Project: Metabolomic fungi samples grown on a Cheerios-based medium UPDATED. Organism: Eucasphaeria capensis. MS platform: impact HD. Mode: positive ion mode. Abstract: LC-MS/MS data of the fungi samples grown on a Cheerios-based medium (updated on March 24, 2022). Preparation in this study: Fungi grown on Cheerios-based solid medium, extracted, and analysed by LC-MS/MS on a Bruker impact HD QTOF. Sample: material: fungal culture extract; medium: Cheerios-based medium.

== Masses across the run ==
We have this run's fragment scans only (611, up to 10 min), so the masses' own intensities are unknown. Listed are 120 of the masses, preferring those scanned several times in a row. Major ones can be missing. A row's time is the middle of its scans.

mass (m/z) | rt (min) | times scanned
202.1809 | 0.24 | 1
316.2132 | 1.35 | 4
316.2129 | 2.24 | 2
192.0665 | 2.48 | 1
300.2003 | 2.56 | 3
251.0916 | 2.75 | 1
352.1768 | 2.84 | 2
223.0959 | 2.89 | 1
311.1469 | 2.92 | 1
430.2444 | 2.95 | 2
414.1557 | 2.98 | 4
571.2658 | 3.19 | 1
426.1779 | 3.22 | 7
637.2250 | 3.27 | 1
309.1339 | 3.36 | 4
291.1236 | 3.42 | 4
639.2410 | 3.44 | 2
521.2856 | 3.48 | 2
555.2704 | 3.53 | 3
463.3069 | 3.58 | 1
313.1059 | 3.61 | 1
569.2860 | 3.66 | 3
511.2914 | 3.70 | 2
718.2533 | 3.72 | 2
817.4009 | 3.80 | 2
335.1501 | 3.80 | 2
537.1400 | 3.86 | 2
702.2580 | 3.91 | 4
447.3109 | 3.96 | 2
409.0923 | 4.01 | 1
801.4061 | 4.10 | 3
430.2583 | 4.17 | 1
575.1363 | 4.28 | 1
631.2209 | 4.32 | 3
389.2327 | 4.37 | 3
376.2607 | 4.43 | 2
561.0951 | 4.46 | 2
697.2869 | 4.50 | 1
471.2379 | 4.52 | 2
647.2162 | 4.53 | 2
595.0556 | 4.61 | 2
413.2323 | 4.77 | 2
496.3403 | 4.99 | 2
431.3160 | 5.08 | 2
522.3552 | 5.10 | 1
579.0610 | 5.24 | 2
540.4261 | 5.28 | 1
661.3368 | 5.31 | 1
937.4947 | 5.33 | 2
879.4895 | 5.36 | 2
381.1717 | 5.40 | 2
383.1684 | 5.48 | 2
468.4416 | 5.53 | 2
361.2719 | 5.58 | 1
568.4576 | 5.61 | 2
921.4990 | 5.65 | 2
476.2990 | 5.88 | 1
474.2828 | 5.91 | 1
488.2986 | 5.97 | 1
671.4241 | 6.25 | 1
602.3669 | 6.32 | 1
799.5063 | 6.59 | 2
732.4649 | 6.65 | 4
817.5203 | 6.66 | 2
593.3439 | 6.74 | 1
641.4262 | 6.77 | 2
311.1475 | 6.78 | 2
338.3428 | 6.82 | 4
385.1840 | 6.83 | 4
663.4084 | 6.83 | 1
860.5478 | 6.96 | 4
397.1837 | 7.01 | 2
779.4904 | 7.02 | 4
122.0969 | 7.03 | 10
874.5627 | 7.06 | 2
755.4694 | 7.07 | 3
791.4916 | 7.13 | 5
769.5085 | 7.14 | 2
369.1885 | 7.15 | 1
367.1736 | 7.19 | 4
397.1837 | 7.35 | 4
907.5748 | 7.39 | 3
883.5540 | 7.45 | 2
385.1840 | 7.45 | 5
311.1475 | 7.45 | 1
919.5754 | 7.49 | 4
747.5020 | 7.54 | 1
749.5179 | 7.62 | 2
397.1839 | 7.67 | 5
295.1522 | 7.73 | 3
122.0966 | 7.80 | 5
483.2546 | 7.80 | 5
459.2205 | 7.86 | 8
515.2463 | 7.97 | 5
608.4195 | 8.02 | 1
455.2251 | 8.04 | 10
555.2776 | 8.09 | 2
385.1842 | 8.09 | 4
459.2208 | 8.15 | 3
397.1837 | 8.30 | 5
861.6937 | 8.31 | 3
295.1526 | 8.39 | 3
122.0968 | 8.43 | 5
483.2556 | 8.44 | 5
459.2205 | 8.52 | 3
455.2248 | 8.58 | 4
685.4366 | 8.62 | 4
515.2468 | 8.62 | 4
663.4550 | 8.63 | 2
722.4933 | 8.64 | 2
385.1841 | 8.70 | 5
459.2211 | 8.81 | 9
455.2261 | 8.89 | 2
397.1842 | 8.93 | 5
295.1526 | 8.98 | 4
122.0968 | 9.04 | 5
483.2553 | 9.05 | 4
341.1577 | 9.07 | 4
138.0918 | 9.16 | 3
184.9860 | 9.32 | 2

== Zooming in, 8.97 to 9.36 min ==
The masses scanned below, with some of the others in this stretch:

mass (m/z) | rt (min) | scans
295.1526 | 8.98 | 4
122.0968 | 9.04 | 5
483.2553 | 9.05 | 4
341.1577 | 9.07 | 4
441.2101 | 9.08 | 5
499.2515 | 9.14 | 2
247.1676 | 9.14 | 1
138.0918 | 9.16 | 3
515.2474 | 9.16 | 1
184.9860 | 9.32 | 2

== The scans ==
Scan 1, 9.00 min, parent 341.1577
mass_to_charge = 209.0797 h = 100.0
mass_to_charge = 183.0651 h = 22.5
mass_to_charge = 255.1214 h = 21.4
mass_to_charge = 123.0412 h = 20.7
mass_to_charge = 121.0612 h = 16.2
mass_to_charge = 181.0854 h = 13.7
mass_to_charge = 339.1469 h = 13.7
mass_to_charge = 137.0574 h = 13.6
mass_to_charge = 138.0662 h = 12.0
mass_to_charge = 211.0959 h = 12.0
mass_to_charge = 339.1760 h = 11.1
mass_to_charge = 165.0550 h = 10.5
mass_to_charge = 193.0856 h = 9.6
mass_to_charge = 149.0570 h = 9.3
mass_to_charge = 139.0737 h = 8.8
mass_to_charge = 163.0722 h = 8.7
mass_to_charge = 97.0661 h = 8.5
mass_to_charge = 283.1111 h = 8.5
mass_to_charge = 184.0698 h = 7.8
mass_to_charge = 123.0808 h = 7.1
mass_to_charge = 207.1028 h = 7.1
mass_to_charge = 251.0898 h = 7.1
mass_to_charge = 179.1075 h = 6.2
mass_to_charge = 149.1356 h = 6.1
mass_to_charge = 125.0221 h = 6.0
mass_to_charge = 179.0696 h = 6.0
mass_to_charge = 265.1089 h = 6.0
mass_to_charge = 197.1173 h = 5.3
Best ion formula, uncertain: C15H26NaO7+. The call may need more than this one scan.
Assigned peaks:
255.1214: C11H20NaO5+ loss of C4H6O2
251.0898: C11H16NaO5+ loss of C4H10O2
207.1028: C12H15O3+
197.1173: C11H17O3+
193.0856: C9H14NaO3+
183.0651: C9H11O4+
179.1075: C11H15O2+
165.0550: C9H9O3+
149.0570: C7H10NaO2+
139.0737: C6H12NaO2+
125.0221: C4H6NaO3+
123.0808: C8H11O+
97.0661: C6H9O+

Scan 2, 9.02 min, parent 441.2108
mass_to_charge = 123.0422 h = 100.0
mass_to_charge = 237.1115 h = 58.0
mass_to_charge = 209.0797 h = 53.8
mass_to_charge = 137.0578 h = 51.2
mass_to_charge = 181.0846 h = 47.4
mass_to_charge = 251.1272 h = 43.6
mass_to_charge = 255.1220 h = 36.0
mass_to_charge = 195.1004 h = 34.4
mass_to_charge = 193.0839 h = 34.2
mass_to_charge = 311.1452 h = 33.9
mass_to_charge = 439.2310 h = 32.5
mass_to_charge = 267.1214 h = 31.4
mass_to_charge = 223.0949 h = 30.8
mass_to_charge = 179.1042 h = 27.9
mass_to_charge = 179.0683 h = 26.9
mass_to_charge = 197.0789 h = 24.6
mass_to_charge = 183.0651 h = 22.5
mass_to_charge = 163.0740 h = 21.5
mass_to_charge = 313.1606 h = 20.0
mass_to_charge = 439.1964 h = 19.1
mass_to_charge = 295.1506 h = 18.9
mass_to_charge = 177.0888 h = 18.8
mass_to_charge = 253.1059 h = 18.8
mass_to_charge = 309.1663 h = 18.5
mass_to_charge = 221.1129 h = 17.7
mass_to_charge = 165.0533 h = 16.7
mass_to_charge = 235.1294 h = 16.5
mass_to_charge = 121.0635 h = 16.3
Best ion formula, uncertain: C20H34NaO9+. A better scan would help confirm this.
Assigned peaks:
311.1452: C14H24NaO6+
309.1663: C15H26NaO5+
295.1506: C14H24NaO5+
267.1214: C12H20NaO5+
253.1059: C11H18NaO5+
223.0949: C10H16NaO4+
197.0789: C8H14NaO4+
195.1004: C9H16NaO3+
193.0839: C9H14NaO3+
183.0651: C9H11O4+
181.0846: C8H14NaO3+
179.1042: C9H16NaO2+
179.0683: C8H12NaO3+
177.0888: C9H14NaO2+
165.0533: C7H10NaO3+
163.0740: C8H12NaO2+
121.0635: C6H10NaO+

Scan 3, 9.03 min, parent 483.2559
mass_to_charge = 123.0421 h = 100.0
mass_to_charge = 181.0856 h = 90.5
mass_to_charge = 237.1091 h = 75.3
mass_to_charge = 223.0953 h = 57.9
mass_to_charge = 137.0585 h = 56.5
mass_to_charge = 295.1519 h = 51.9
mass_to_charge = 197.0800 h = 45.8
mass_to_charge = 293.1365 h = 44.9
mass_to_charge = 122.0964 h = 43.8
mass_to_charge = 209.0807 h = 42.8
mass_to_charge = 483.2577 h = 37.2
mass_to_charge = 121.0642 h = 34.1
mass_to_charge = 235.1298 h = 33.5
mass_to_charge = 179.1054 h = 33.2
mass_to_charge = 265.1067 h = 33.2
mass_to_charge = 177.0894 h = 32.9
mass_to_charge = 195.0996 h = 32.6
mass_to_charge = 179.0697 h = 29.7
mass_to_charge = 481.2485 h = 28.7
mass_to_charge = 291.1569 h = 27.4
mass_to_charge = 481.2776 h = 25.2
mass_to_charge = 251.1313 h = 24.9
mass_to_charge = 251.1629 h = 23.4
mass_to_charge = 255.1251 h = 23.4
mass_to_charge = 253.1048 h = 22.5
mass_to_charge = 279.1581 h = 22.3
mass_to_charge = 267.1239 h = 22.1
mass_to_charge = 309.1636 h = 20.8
Fragments with one fitting formula: 122.0964 C8H12N+. Formula: undetermined. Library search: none.

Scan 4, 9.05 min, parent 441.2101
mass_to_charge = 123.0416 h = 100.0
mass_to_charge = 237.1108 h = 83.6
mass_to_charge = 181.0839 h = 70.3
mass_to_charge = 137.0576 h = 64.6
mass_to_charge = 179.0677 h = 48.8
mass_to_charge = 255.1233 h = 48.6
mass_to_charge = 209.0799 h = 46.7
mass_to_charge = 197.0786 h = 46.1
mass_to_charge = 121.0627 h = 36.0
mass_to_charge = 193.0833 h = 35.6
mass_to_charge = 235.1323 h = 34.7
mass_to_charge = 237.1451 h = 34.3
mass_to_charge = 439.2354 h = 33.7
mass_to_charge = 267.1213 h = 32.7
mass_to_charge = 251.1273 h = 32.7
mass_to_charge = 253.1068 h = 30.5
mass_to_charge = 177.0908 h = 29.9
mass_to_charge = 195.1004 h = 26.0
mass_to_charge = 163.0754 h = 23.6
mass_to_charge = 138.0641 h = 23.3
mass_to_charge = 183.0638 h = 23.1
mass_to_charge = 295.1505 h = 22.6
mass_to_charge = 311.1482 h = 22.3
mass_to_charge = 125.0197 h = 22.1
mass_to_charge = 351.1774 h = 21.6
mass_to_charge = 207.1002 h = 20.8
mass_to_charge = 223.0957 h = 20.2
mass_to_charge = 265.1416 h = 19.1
Best ion formula, uncertain: C20H34NaO9+. A better scan would help confirm this.
Assigned peaks:
351.1774: C17H28NaO6+ loss of C3H6O3
295.1505: C14H24NaO5+
267.1213: C12H20NaO5+
265.1416: C13H22NaO4+
255.1233: C13H19O5+
237.1108: C11H18NaO4+
207.1002: C10H16NaO3+
197.0786: C8H14NaO4+
195.1004: C9H16NaO3+
193.0833: C9H14NaO3+
183.0638: C7H12NaO4+
181.0839: C8H14NaO3+
179.0677: C8H12NaO3+
177.0908: C11H13O2+
163.0754: C10H11O2+
121.0627: C6H10NaO+

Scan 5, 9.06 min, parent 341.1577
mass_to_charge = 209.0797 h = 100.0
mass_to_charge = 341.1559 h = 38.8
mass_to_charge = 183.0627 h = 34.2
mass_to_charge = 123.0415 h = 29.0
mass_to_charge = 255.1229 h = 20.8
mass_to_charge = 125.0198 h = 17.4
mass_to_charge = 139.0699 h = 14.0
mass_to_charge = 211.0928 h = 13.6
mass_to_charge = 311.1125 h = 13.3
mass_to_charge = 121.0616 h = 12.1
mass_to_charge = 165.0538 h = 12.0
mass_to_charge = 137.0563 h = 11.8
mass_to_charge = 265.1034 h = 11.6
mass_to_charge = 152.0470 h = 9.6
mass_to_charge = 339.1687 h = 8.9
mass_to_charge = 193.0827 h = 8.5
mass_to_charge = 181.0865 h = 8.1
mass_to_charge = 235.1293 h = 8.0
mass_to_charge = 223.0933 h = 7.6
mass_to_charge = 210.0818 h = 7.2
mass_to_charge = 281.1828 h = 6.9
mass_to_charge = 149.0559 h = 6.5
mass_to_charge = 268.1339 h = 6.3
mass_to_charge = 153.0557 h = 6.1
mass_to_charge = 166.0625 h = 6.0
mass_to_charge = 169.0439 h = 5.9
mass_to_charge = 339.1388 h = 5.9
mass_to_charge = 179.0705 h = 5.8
Best ion formula, uncertain: C15H26NaO7+. The call may need more than this one scan.
Assigned peaks:
341.1559: precursor
311.1125: C13H20NaO7+ loss of C2H6
223.0933: C10H16NaO4+
193.0827: C9H14NaO3+
183.0627: C7H12NaO4+
181.0865: C10H13O3+
179.0705: C10H11O3+
165.0538: C7H10NaO3+
153.0557: C8H9O3+
121.0616: C6H10NaO+

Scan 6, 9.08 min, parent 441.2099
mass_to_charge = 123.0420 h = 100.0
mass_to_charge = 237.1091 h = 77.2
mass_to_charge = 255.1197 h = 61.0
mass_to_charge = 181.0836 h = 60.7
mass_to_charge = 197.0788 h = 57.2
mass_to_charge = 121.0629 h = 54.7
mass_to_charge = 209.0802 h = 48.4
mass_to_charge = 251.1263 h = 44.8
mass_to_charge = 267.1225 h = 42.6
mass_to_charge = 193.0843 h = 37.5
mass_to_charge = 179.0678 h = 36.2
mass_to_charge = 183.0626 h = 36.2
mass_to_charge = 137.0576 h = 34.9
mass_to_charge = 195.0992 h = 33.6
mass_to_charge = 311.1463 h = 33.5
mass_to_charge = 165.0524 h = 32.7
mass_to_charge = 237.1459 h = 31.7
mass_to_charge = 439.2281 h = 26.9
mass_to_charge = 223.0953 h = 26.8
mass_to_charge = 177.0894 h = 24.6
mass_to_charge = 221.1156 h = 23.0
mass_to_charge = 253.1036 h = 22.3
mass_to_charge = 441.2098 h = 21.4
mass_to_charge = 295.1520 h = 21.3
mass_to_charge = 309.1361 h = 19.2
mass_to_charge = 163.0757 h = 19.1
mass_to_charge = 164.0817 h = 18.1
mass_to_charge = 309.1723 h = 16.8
Likely formula C20H34O9 ([M+Na]+, ion C20H34NaO9+). A better scan would help confirm this.
Assigned peaks:
441.2098: precursor
311.1463: C14H24NaO6+
309.1723: C17H25O5+
295.1520: C14H24NaO5+
255.1197: C11H20NaO5+
253.1036: C11H18NaO5+
251.1263: C12H20NaO4+
237.1459: C12H22NaO3+
237.1091: C11H18NaO4+
223.0953: C10H16NaO4+
221.1156: C11H18NaO3+
197.0788: C8H14NaO4+
195.0992: C9H16NaO3+
193.0843: C9H14NaO3+
183.0626: C7H12NaO4+
181.0836: C8H14NaO3+
179.0678: C8H12NaO3+
177.0894: C9H14NaO2+
165.0524: C7H10NaO3+
163.0757: C10H11O2+
121.0629: C6H10NaO+

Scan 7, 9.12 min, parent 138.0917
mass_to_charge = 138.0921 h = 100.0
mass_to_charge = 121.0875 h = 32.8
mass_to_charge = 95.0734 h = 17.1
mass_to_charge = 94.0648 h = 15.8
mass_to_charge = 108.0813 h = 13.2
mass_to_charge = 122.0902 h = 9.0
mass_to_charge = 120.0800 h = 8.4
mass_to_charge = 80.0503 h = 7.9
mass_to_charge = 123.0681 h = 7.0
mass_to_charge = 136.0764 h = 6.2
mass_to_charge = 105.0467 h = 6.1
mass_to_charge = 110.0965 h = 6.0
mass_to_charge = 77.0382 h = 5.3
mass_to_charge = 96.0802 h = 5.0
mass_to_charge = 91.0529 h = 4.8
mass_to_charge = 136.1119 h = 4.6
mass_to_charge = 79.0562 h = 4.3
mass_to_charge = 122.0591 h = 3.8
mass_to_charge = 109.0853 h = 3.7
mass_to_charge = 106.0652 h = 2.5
Likely formula C8H11NO ([M+H]+, ion C8H12NO+).
Assigned peaks:
138.0921: precursor
123.0681: C7H9NO+•
120.0800: C8H10N+ loss of H2O
110.0965: C7H12N+ loss of CO
108.0813: C7H10N+ loss of CH2O
106.0652: C7H8N+ loss of CH4O
96.0802: C6H10N+ loss of C2H2O
94.0648: C6H8N+ loss of C2H4O
80.0503: C5H6N+ loss of C3H6O
77.0382: C6H5+ loss of C2H7NO

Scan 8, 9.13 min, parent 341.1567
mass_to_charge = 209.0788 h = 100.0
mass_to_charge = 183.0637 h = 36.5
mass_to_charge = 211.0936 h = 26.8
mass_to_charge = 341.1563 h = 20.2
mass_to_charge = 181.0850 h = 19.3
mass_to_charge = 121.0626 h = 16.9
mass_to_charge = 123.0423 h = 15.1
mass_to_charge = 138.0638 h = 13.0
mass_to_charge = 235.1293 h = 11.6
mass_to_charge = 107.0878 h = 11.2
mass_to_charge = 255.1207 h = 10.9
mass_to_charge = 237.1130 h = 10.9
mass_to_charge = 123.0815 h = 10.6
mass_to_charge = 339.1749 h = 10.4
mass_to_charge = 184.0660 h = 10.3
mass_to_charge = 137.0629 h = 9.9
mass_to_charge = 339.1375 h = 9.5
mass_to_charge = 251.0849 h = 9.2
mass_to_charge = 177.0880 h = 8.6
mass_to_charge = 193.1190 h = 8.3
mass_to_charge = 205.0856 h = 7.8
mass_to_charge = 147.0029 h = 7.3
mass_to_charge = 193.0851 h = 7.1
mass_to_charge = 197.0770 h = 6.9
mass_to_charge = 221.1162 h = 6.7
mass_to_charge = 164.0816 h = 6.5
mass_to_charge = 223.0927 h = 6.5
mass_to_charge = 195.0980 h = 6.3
Best ion formula, uncertain: C15H26NaO7+. The call may need more than this one scan.
Assigned peaks:
341.1563: precursor
255.1207: C11H20NaO5+ loss of C4H6O2
237.1130: C13H17O4+
221.1162: C11H18NaO3+
211.0936: C9H16NaO4+
193.0851: C9H14NaO3+
183.0637: C7H12NaO4+
181.0850: C8H14NaO3+
177.0880: C9H14NaO2+
123.0815: C8H11O+
121.0626: C6H10NaO+

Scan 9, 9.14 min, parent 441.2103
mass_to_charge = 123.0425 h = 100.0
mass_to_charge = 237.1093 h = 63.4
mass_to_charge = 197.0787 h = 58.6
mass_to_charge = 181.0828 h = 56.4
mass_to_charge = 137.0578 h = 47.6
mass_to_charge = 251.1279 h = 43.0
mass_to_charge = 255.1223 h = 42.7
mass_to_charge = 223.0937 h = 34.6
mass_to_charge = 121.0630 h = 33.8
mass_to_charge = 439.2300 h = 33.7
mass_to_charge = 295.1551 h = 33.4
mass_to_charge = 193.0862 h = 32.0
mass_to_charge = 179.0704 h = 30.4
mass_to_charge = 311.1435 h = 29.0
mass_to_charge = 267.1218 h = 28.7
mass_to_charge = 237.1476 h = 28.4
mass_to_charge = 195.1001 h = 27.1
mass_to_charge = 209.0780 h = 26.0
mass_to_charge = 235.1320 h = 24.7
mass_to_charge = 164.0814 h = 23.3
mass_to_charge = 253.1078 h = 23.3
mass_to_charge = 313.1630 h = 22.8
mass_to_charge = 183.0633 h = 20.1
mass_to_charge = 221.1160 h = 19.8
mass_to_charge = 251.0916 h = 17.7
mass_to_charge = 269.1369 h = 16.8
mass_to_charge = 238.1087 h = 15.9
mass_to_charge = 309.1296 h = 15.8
Likely formula C20H34O9 ([M+Na]+, ion C20H34NaO9+). A better scan would help confirm this.
Assigned peaks:
313.1630: C14H26NaO6+
309.1296: C14H22NaO6+
295.1551: C16H23O5+
269.1369: C12H22NaO5+
253.1078: C13H17O5+
251.0916: C11H16NaO5+
237.1093: C11H18NaO4+
223.0937: C10H16NaO4+
221.1160: C11H18NaO3+
197.0787: C8H14NaO4+
195.1001: C9H16NaO3+
193.0862: C11H13O3+
183.0633: C7H12NaO4+
181.0828: C8H14NaO3+
179.0704: C10H11O3+
121.0630: C6H10NaO+

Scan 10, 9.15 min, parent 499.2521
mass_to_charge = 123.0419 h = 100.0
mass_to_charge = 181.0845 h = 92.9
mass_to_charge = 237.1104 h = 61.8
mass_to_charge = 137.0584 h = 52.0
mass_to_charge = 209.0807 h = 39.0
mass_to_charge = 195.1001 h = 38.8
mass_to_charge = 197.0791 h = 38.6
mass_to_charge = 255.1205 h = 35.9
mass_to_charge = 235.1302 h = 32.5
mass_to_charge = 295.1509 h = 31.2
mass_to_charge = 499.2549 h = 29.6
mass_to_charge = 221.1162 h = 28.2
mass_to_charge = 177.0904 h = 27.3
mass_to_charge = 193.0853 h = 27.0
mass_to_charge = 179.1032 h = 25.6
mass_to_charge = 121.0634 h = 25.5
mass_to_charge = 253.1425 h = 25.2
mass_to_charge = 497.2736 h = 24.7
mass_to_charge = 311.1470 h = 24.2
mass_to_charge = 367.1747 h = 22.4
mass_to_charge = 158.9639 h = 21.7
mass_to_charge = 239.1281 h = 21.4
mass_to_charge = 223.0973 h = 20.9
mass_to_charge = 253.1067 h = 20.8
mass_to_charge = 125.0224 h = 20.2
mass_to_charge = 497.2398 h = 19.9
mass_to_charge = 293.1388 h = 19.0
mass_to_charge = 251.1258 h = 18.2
Candidate ion formulas, none certain: C23H40NaO10+, score 0.14. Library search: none.

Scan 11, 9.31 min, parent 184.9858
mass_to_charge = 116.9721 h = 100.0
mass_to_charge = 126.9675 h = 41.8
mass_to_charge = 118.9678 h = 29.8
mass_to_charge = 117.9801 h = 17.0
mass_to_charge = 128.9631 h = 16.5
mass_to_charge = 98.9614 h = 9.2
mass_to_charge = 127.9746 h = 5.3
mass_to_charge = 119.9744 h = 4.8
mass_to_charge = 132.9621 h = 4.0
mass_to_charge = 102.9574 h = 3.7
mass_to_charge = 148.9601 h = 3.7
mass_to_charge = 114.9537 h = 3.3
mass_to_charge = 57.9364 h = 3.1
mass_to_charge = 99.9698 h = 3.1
Reads as inorganic or metal-containing ion.

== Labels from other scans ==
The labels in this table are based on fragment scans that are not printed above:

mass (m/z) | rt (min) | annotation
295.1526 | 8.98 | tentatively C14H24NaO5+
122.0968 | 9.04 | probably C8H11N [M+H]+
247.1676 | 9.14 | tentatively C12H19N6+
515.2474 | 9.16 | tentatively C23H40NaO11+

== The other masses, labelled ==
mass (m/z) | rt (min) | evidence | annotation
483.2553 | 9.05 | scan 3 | unknown
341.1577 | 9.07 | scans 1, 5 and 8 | tentatively C15H26NaO7+
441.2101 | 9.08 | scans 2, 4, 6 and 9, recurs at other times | probably C20H34O9 [M+Na]+ (perhaps background, or a peak's tail)
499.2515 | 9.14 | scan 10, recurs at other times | unknown (perhaps background, or a peak's tail)
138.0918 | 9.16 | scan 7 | probably C8H11NO [M+H]+
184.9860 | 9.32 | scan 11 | probably an inorganic or metal-containing ion